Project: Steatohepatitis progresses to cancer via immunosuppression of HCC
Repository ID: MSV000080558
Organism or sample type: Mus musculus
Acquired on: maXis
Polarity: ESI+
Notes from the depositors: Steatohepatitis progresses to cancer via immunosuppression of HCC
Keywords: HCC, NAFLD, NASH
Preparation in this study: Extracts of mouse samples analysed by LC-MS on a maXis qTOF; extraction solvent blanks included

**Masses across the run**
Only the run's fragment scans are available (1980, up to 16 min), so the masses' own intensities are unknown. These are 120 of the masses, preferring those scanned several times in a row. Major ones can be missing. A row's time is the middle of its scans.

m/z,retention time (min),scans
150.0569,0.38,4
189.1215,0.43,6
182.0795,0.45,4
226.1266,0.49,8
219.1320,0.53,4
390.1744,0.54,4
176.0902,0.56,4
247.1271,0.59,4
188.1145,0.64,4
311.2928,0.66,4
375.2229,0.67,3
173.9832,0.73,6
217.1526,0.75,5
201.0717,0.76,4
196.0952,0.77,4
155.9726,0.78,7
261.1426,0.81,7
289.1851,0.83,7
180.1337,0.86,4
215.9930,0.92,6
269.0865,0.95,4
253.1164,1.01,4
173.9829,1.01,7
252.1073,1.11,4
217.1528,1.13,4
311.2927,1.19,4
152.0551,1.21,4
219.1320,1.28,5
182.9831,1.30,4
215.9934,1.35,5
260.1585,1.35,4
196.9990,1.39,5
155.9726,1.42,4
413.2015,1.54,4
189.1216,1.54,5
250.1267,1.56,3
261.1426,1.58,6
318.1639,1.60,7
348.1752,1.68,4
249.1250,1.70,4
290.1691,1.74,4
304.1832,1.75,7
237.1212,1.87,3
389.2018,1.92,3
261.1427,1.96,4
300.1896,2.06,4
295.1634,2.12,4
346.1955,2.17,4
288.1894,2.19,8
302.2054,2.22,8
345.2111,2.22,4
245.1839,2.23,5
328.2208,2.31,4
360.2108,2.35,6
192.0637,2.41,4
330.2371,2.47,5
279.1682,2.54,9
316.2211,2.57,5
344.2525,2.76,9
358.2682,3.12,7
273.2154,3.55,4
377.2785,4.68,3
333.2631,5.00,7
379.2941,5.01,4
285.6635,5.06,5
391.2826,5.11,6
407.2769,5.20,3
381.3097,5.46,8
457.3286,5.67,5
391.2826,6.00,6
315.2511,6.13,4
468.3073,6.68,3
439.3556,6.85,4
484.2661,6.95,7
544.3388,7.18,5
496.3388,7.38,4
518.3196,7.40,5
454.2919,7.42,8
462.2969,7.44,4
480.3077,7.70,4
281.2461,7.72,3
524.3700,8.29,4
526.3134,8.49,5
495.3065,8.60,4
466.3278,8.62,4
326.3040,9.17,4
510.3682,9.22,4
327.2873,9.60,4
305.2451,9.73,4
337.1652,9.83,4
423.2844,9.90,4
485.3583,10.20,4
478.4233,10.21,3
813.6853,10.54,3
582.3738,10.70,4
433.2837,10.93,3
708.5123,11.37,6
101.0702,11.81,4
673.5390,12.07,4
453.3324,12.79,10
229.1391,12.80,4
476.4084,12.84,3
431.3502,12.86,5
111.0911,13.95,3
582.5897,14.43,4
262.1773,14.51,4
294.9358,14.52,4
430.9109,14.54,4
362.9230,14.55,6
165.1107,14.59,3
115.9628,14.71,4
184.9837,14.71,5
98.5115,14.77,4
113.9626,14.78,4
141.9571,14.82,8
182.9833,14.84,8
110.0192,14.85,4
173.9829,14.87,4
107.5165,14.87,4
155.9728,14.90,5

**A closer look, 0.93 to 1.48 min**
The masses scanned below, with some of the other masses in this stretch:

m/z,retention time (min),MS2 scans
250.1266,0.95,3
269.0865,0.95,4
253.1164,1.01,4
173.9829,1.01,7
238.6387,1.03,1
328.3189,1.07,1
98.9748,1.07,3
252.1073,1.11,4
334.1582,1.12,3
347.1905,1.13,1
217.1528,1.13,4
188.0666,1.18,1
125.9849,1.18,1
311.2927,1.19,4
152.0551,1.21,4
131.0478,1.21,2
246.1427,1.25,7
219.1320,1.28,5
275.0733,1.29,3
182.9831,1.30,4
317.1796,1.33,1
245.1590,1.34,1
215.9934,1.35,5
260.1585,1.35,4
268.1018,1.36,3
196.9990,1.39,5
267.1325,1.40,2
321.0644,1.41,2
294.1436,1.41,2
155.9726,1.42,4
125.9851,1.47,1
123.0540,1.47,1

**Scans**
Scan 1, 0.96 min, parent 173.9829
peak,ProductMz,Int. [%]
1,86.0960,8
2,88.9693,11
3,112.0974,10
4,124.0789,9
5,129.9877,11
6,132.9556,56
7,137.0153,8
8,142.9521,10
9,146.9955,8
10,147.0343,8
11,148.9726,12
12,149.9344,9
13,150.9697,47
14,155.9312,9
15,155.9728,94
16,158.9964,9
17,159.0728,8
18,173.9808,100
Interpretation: Reads as inorganic or metal-containing ion.

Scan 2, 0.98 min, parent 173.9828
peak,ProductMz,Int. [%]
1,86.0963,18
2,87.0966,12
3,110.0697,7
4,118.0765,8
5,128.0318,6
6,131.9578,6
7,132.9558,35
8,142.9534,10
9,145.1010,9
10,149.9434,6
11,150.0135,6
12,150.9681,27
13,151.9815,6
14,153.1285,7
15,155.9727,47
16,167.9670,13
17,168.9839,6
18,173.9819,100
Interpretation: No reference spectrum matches. No confident formula. Precursor loses H2O to 155.9727.

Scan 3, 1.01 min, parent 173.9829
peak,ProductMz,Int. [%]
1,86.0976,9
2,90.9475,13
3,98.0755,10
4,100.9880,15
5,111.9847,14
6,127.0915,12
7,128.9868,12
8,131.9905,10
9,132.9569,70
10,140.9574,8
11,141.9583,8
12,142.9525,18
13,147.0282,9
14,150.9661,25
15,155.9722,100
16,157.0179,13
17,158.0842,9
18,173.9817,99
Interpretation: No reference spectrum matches. Formula candidates: C5H4NO4S+, score 0.56. If right, neutral C5H3NO4S, [M+H]+. Under C5H4NO4S+: peaks explained: 141.9583 C4NO3S+, 132.9569 C3HO4S+, 111.9847 C4H2NOS+, 100.9880 C3HO4+. Precursor loses H2O to 155.9722.

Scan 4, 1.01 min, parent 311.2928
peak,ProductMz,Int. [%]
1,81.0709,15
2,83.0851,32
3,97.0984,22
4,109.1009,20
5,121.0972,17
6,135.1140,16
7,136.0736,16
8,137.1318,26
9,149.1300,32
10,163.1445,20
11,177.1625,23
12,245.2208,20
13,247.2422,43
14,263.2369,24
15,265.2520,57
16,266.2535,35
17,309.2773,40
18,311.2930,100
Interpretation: Ion C20H39O2+, likely [M+H]+ of C20H38O2; structure open.

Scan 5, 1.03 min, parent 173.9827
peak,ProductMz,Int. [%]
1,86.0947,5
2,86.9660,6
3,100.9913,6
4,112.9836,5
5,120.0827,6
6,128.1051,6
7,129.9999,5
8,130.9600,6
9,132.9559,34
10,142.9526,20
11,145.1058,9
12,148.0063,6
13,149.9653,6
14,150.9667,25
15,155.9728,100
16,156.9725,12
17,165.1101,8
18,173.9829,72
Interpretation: Ion formula probably C5H4NO4S+. A better scan would help confirm this.

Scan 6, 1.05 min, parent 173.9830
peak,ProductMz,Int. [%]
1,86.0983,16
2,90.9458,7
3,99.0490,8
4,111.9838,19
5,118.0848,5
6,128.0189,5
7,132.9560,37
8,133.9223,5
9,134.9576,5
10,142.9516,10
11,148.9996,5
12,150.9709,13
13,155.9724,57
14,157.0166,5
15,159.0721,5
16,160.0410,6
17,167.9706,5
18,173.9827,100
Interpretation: Ion formula probably C5H4NO4S+. A better scan would help confirm this.

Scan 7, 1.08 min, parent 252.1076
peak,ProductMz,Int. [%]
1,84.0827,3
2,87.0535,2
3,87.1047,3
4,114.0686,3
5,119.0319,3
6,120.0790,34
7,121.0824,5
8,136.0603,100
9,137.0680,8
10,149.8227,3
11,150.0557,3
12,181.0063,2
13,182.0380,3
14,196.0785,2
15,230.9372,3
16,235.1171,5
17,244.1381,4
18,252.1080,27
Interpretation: Ion C10H14N5O3+, likely [M+H]+ of C10H13N5O3; structure open.
Peak assignments:
m/z 120.0790 C8H10N+
m/z 136.0603 C5H6N5+
m/z 252.1080 C10H14N5O3+ (precursor)

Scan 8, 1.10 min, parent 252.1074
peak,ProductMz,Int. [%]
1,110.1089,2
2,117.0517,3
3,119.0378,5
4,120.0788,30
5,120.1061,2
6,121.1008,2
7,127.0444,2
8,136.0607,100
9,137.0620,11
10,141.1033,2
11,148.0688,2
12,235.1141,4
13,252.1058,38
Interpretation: Ion C10H14N5O3+, likely [M+H]+ of C10H13N5O3; structure open.
Peak assignments:
m/z 120.0788 C8H10N+
m/z 136.0607 C5H6N5+
m/z 252.1058 C10H14N5O3+ (precursor)

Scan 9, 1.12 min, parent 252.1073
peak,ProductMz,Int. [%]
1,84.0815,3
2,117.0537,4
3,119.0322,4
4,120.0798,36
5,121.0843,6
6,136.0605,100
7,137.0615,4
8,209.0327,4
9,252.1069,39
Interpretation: Ion C10H14N5O3+, likely [M+H]+ of C10H13N5O3; structure open.
Peak assignments:
m/z 117.0537 C5H9O3+
m/z 120.0798 C8H10N+
m/z 136.0605 C5H6N5+
m/z 252.1069 C10H14N5O3+ (precursor)

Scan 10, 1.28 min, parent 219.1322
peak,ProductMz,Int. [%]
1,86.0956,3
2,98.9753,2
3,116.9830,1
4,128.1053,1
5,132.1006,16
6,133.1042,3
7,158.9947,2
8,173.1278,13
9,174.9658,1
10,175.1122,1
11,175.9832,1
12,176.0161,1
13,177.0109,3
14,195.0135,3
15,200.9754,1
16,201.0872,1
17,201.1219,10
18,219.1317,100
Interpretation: Ion C9H19N2O4+, likely [M+H]+ of C9H18N2O4; structure open.
Chance of each structure for C9H18N2O4 [M+H]+:
Serylleucine, CC(C)CC(NC(=O)C(N)CO)C(=O)O, p=0.33
Ser-Ile, CCC(C)C(NC(=O)C(N)CO)C(=O)O, p=0.09
not listed, p=0.58
Peak assignments:
m/z 86.0956 C5H12N+
m/z 128.1053 C7H14NO+ loss of C2H5NO3
m/z 132.1006 C6H14NO2+ loss of C3H5NO2
m/z 173.1278 C8H17N2O2+ loss of CH2O2
m/z 201.1219 C9H17N2O3+ loss of H2O
m/z 219.1317 C9H19N2O4+ (precursor)

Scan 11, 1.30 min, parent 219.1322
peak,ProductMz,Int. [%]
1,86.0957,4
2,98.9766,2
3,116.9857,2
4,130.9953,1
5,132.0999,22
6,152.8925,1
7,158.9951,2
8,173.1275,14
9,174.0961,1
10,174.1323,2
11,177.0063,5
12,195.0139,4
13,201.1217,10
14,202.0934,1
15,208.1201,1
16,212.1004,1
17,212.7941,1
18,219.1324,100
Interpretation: Ion C9H19N2O4+, likely [M+H]+ of C9H18N2O4; structure open.
Chance of each structure for C9H18N2O4 [M+H]+:
Serylleucine, CC(C)CC(NC(=O)C(N)CO)C(=O)O, p=0.34
Ser-Ile, CCC(C)C(NC(=O)C(N)CO)C(=O)O, p=0.09
not listed, p=0.57
Peak assignments:
m/z 86.0957 C5H12N+
m/z 132.0999 C6H14NO2+ loss of C3H5NO2
m/z 173.1275 C8H17N2O2+ loss of CH2O2
m/z 201.1217 C9H17N2O3+ loss of H2O
m/z 219.1324 C9H19N2O4+ (precursor)

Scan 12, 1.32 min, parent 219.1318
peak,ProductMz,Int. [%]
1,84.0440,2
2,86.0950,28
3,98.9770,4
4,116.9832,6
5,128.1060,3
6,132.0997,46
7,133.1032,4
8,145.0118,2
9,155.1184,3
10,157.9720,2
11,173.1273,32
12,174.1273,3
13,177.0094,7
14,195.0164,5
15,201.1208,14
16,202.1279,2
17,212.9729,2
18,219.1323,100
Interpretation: Ion C9H19N2O4+, likely [M+H]+ of C9H18N2O4; structure open.
Chance of each structure for C9H18N2O4 [M+H]+:
Serylleucine, CC(C)CC(NC(=O)C(N)CO)C(=O)O, p=0.33
Ser-Ile, CCC(C)C(NC(=O)C(N)CO)C(=O)O, p=0.09
not listed, p=0.58
Peak assignments:
m/z 84.0440 C4H6NO+
m/z 86.0950 C5H12N+
m/z 128.1060 C7H14NO+ loss of C2H5NO3
m/z 132.0997 C6H14NO2+ loss of C3H5NO2
m/z 155.1184 C8H15N2O+ loss of CH2O2 + H2O
m/z 173.1273 C8H17N2O2+ loss of CH2O2
m/z 201.1208 C9H17N2O3+ loss of H2O
m/z 219.1323 C9H19N2O4+ (precursor)

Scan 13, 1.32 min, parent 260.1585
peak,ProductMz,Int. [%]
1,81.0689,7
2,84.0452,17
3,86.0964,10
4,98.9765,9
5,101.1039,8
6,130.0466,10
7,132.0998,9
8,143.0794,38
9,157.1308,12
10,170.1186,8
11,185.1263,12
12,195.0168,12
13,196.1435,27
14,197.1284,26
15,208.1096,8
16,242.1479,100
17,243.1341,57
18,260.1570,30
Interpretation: Ion C11H22N3O4+, likely [M+H]+ of C11H21N3O4; structure open. Class: Carboxylic acids and derivatives.
Peak assignments:
m/z 81.0689 C6H9+
m/z 84.0452 C4H6NO+
m/z 86.0964 C5H12N+
m/z 132.0998 C6H14NO2+
m/z 143.0794 C6H11N2O2+
m/z 157.1308 C8H17N2O+
m/z 185.1263 C9H17N2O2+ loss of C2H5NO2
m/z 196.1435 C10H18N3O+ loss of CH2O2 + H2O
m/z 197.1284 C10H17N2O2+ loss of CH5NO2
m/z 242.1479 C11H20N3O3+ loss of H2O
m/z 243.1341 C11H19N2O4+ loss of NH3
m/z 260.1570 C11H22N3O4+ (precursor)

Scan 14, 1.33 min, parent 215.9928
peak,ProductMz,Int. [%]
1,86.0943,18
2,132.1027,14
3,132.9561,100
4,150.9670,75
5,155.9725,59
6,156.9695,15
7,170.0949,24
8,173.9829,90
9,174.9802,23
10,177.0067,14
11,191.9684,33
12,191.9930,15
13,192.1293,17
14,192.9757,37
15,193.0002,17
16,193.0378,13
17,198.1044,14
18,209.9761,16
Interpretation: Reads as inorganic or metal-containing ion. A better scan would help confirm this.

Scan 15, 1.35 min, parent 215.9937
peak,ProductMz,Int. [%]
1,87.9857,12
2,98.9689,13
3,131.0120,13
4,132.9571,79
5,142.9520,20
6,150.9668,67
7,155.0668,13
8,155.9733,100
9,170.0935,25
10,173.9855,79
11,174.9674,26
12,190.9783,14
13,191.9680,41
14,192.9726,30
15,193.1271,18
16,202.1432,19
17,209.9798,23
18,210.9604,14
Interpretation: Reads as inorganic or metal-containing ion. A better scan would help confirm this.

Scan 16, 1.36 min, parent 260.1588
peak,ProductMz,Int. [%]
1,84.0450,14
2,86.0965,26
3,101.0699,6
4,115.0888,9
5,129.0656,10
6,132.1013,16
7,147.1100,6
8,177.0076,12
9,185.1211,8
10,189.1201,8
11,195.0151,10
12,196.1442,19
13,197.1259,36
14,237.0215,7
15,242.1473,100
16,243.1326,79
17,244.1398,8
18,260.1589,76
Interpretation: Ion C11H22N3O4+, likely [M+H]+ of C11H21N3O4; structure open. Class: Carboxylic acids and derivatives.
Peak assignments:
m/z 84.0450 C4H6NO+
m/z 86.0965 C5H12N+
m/z 101.0699 C4H9N2O+
m/z 129.0656 C5H9N2O2+
m/z 132.1013 C6H14NO2+
m/z 147.1100 C6H15N2O2+
m/z 189.1201 C8H17N2O3+ loss of C3H5NO
m/z 196.1442 C10H18N3O+ loss of CH2O2 + H2O
m/z 197.1259 C10H17N2O2+ loss of CH5NO2
m/z 242.1473 C11H20N3O3+ loss of H2O
m/z 243.1326 C11H19N2O4+ loss of NH3
m/z 260.1589 C11H22N3O4+ (precursor)

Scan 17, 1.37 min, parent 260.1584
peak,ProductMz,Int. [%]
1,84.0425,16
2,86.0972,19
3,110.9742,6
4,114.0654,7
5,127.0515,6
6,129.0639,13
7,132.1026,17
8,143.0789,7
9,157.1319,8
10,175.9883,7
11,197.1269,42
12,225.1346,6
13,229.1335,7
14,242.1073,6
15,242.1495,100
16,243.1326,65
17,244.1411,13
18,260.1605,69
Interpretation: Ion C11H22N3O4+, likely [M+H]+ of C11H21N3O4; structure open. Class: Carboxylic acids and derivatives.
Peak assignments:
m/z 84.0425 C4H6NO+
m/z 86.0972 C5H12N+
m/z 114.0654 C4H8N3O+
m/z 129.0639 C5H9N2O2+
m/z 132.1026 C6H14NO2+
m/z 143.0789 C6H11N2O2+
m/z 157.1319 C8H17N2O+
m/z 197.1269 C10H17N2O2+ loss of CH5NO2
m/z 242.1495 C11H20N3O3+ loss of H2O
m/z 243.1326 C11H19N2O4+ loss of NH3
m/z 260.1605 C11H22N3O4+ (precursor)

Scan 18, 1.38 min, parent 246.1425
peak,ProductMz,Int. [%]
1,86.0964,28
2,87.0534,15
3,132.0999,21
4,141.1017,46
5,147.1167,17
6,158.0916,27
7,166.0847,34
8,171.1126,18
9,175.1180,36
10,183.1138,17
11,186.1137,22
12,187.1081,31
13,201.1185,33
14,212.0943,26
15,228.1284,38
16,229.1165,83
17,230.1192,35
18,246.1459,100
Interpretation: Likely Asparaginyl-Isoleucine, CCC(C)C(NC(=O)C(N)CC(N)=O)C(=O)O or a close isomer (C10H19N3O4, [M+H]+). Class: Carboxylic acids and derivatives.
Chance of each structure for C10H19N3O4 [M+H]+:
Asparaginyl-Isoleucine, CCC(C)C(NC(=O)C(N)CC(N)=O)C(=O)O, p=0.43
Asn-Leu, CC(C)CC(NC(=O)C(N)CC(N)=O)C(=O)O, p=0.06
not listed, p=0.51
Peak assignments:
m/z 86.0964 C5H12N+
m/z 87.0534 C3H7N2O+
m/z 132.0999 C6H14NO2+
m/z 141.1017 C7H13N2O+
m/z 158.0916 C6H12N3O2+ loss of C4H8O2
m/z 166.0847 C9H12NO2+
m/z 171.1126 C8H15N2O2+ loss of C2H5NO2
m/z 187.1081 C8H15N2O3+ loss of C2H5NO
m/z 229.1165 C10H17N2O4+ loss of NH3
m/z 246.1459 C10H20N3O4+ (precursor)

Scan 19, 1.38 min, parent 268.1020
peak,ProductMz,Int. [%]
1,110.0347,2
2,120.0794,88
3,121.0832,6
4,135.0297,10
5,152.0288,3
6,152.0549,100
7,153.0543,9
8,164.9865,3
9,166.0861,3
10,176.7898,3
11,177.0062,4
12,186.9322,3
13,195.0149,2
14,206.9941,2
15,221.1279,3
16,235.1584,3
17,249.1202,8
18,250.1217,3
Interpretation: [M+H]+ of C10H13N5O4; best candidate, uncertain: 2'-Deoxyguanosine, N=c1nc(O)c2ncn(C3CC(O)C(CO)O3)c2[nH]1.
Chance of each structure for C10H13N5O4 [M+H]+:
2'-Deoxyguanosine, N=c1nc(O)c2ncn(C3CC(O)C(CO)O3)c2[nH]1, p=0.56
Nc1nc(=O)c2ncn(C3OC(CO)CC3O)c2[nH]1, p=0.04
not listed, p=0.40
Peak assignments:
m/z 120.0794 C8H10N+
m/z 135.0297 C5H3N4O+
m/z 152.0549 C5H6N5O+

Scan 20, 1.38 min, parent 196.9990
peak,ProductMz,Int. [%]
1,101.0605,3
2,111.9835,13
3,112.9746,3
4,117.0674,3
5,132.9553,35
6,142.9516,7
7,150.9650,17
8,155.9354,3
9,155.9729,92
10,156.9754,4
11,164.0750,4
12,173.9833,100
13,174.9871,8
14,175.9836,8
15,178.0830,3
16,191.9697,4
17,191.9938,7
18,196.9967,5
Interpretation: Reads as inorganic or metal-containing ion.

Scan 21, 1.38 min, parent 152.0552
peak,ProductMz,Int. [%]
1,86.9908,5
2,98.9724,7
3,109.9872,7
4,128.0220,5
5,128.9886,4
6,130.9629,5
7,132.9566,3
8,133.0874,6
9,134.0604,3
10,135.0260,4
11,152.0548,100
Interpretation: Ion formula probably C5H6N5O+. A better scan would help confirm this.

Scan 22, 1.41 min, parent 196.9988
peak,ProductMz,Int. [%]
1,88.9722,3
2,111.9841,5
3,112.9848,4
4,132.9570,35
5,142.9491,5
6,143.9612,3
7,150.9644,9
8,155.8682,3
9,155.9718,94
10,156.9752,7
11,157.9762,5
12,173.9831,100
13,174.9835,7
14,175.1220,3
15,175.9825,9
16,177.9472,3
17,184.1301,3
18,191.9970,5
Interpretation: Reads as inorganic or metal-containing ion.

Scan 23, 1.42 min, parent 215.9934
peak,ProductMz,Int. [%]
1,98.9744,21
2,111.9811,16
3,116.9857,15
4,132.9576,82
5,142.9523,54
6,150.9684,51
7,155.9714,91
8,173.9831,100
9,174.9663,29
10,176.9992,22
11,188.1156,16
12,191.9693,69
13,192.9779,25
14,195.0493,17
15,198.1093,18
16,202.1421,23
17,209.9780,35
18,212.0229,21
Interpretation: Reads as inorganic or metal-containing ion. A better scan would help confirm this.

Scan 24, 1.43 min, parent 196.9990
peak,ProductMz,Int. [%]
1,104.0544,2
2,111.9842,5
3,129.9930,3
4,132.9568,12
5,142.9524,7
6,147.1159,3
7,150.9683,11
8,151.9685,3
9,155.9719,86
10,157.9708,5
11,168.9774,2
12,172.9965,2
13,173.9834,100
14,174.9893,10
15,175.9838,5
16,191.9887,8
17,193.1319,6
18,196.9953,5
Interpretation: Reads as inorganic or metal-containing ion.

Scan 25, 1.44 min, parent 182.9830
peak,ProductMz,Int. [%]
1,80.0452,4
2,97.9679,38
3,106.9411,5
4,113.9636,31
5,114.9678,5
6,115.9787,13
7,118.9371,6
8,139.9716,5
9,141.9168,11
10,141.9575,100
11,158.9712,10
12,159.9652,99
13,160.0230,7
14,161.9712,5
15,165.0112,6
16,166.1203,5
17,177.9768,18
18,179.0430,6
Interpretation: Reads as inorganic or metal-containing ion.

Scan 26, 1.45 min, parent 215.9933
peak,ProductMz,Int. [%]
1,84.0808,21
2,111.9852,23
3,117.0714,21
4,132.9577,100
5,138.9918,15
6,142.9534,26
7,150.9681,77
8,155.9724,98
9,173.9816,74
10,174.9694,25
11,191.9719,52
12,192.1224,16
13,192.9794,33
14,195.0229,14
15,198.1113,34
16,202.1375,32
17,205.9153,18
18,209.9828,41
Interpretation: Reads as inorganic or metal-containing ion. A better scan would help confirm this.

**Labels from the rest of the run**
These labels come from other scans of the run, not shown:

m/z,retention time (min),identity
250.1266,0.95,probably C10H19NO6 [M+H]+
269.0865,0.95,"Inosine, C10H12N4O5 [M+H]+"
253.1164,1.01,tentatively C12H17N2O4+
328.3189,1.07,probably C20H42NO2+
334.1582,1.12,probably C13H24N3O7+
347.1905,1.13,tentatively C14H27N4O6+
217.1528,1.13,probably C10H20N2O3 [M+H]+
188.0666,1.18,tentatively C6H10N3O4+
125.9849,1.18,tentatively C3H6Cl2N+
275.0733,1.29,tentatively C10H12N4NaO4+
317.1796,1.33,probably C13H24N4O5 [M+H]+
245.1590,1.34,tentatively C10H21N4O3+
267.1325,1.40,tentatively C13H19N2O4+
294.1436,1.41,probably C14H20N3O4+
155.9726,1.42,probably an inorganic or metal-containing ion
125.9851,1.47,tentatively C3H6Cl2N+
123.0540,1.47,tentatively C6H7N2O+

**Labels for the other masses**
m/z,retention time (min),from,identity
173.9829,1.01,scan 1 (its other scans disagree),probably an inorganic or metal-containing ion
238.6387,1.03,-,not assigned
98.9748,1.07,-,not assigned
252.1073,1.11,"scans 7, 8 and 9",probably C10H13N5O3 [M+H]+
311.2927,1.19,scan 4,probably C20H38O2 [M+H]+
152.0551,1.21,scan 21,tentatively C5H6N5O+
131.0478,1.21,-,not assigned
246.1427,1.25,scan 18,"likely Asparaginyl-Isoleucine or an isomer, C10H19N3O4 [M+H]+"
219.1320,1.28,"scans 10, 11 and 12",probably C9H18N2O4 [M+H]+
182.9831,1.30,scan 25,probably an inorganic or metal-containing ion
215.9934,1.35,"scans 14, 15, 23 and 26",probably an inorganic or metal-containing ion
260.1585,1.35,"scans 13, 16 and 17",probably C11H21N3O4 [M+H]+
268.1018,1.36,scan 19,"tentatively 2'-Deoxyguanosine, C10H13N5O4 [M+H]+"
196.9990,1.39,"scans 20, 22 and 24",probably an inorganic or metal-containing ion
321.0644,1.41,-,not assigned